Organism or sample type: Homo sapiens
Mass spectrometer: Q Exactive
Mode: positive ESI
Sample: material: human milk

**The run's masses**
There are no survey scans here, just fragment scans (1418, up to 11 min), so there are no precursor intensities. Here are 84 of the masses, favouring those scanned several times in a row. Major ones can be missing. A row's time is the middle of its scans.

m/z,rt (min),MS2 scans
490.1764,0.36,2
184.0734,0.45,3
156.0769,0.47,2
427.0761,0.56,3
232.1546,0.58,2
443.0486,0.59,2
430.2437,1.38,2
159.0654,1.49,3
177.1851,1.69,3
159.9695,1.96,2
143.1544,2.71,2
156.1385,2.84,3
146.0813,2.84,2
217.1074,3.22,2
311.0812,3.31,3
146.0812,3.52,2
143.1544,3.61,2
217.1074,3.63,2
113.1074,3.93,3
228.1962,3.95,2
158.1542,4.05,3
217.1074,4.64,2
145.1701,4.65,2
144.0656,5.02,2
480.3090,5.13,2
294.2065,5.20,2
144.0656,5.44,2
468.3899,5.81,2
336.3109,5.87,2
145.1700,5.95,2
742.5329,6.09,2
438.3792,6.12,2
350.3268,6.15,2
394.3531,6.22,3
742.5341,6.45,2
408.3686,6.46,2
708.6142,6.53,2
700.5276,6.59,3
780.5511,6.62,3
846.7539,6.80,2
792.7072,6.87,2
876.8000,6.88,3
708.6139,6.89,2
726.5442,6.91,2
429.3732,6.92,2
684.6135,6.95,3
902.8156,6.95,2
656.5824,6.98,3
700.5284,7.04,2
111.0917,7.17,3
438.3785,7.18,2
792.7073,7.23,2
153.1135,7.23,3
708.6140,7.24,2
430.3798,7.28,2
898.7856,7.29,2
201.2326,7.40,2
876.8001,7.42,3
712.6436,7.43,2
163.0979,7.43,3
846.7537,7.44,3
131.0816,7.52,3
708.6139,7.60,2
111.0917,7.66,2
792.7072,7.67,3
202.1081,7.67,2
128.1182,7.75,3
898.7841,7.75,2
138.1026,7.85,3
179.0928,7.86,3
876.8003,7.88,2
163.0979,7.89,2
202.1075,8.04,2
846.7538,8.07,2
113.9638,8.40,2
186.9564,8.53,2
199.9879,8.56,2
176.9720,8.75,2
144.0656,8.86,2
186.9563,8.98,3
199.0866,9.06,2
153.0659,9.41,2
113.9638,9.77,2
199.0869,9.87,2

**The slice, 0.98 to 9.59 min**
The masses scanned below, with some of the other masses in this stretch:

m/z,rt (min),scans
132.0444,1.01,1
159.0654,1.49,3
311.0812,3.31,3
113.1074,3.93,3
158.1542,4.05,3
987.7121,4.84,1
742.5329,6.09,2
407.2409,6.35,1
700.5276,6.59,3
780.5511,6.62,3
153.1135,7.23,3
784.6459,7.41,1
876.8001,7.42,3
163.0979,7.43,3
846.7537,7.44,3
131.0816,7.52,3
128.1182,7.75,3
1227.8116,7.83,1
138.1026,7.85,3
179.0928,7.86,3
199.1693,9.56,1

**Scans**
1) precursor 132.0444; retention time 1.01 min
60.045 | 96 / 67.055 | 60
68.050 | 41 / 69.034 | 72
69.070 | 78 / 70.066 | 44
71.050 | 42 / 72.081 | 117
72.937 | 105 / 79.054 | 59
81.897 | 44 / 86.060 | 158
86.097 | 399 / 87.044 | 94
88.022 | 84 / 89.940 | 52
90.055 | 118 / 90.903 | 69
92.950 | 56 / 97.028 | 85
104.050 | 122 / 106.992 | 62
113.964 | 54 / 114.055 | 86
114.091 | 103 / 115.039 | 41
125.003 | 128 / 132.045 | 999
Tentative composition C8H6NO+. Another ion of the same compound would help confirm this.

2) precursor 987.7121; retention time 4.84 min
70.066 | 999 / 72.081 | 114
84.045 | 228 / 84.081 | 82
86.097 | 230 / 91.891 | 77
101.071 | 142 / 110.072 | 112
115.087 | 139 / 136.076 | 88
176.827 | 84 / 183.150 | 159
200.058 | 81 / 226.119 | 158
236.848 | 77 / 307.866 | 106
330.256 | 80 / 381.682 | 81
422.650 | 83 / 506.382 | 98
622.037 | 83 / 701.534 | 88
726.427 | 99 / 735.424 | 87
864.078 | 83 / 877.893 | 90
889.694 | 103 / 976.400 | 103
Fragments with one fitting formula: 136.076 C8H10NO+, 115.087 C5H11N2O+, 110.072 C5H8N3+, 101.071 C4H9N2O+, 86.097 C5H12N+, 84.081 C5H10N+, 84.045 C4H6NO+, 72.081 C4H10N+, 70.066 C4H8N+. Commonly read as 86.097 (leucine or isoleucine immonium), 84.045 (glutamate or glutamine fragment), 70.066 (proline immonium), though other structures fit. Formula: undetermined. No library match.

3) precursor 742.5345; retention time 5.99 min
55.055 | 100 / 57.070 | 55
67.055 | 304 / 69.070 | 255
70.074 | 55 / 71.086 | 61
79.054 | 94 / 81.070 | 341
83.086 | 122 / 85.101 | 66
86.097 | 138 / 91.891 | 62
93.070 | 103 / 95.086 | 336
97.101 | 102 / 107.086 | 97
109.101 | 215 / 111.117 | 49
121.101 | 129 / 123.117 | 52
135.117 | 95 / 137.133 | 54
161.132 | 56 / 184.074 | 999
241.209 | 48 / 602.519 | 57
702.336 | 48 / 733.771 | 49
Fragments with one fitting formula: 137.133 C10H17+, 135.117 C10H15+, 123.117 C9H15+, 121.101 C9H13+, 109.101 C8H13+, 107.086 C8H11+, 97.101 C7H13+, 95.086 C7H11+, 93.070 C7H9+, 86.097 C5H12N+, 85.101 C6H13+, 83.086 C6H11+, 81.070 C6H9+, 79.054 C6H7+, 71.086 C5H11+, 69.070 C5H9+, 67.055 C5H7+, 57.070 C4H9+, 55.055 C4H7+. Formula: undetermined. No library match.

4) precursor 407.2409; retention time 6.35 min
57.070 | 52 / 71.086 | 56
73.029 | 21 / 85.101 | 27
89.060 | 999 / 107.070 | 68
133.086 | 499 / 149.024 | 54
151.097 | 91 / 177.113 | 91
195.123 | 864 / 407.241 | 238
Ion C21H36NaO6+, likely [M+Na]+ of C21H36O6; structure open. Another ion of the same compound would help confirm this. Estimated probability 0.86.
Fragment ions: 407.241: C21H36NaO6+ (precursor); 195.123: C8H19O5+; 151.097: C6H15O4+; 149.024: C8H5O3+; 107.070: C4H11O3+; 71.086: C5H11+; 57.070: C4H9+

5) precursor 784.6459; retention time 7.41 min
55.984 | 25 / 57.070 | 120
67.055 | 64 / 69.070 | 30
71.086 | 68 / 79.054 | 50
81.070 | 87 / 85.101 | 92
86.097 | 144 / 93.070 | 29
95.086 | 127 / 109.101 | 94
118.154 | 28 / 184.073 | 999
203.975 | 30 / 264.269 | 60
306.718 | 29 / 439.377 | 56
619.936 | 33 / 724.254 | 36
Fragments with one fitting formula: 109.101 C8H13+, 95.086 C7H11+, 86.097 C5H12N+, 85.101 C6H13+, 81.070 C6H9+, 79.054 C6H7+, 71.086 C5H11+, 67.055 C5H7+, 57.070 C4H9+. Formula: undetermined. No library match.

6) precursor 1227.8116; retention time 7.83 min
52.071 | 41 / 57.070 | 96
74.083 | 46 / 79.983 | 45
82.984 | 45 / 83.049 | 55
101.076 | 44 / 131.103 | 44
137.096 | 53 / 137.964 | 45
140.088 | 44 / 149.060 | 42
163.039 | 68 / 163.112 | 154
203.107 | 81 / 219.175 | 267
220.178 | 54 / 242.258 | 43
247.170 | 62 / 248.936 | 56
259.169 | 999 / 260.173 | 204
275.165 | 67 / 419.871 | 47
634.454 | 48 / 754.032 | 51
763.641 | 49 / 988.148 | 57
Fragments with one fitting formula: 163.112 C11H15O+, 137.096 C9H13O+, 83.049 C5H7O+, 57.070 C4H9+. Formula: undetermined. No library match.

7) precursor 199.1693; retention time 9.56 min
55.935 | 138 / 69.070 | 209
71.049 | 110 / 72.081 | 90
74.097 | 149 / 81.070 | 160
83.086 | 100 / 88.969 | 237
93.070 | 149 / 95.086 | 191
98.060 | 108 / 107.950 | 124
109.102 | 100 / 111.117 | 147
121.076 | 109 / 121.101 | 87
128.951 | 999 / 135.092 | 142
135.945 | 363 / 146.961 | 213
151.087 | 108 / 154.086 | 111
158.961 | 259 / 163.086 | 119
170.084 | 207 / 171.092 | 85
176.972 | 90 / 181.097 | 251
Ion C12H23O2+, likely [M+H]+ of C12H22O2; structure open. Much of the strong signal is not assigned to this ion.

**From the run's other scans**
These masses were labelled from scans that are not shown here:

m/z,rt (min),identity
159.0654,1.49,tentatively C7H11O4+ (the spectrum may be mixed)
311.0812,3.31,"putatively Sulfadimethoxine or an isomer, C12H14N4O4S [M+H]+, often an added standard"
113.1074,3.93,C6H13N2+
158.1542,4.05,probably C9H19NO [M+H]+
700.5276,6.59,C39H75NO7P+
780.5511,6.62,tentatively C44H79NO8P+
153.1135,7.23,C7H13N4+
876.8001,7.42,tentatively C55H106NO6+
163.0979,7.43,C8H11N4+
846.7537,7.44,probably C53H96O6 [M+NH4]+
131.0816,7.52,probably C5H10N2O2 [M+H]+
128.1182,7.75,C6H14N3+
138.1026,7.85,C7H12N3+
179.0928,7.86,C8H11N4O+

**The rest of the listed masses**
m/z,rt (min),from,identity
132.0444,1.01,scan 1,tentatively C8H6NO+
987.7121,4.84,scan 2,not assigned
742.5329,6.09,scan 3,not assigned
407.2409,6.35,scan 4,probably C21H36O6 [M+Na]+
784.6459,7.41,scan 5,not assigned
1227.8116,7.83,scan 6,not assigned
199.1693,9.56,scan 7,probably C12H22O2 [M+H]+ (the spectrum may be mixed)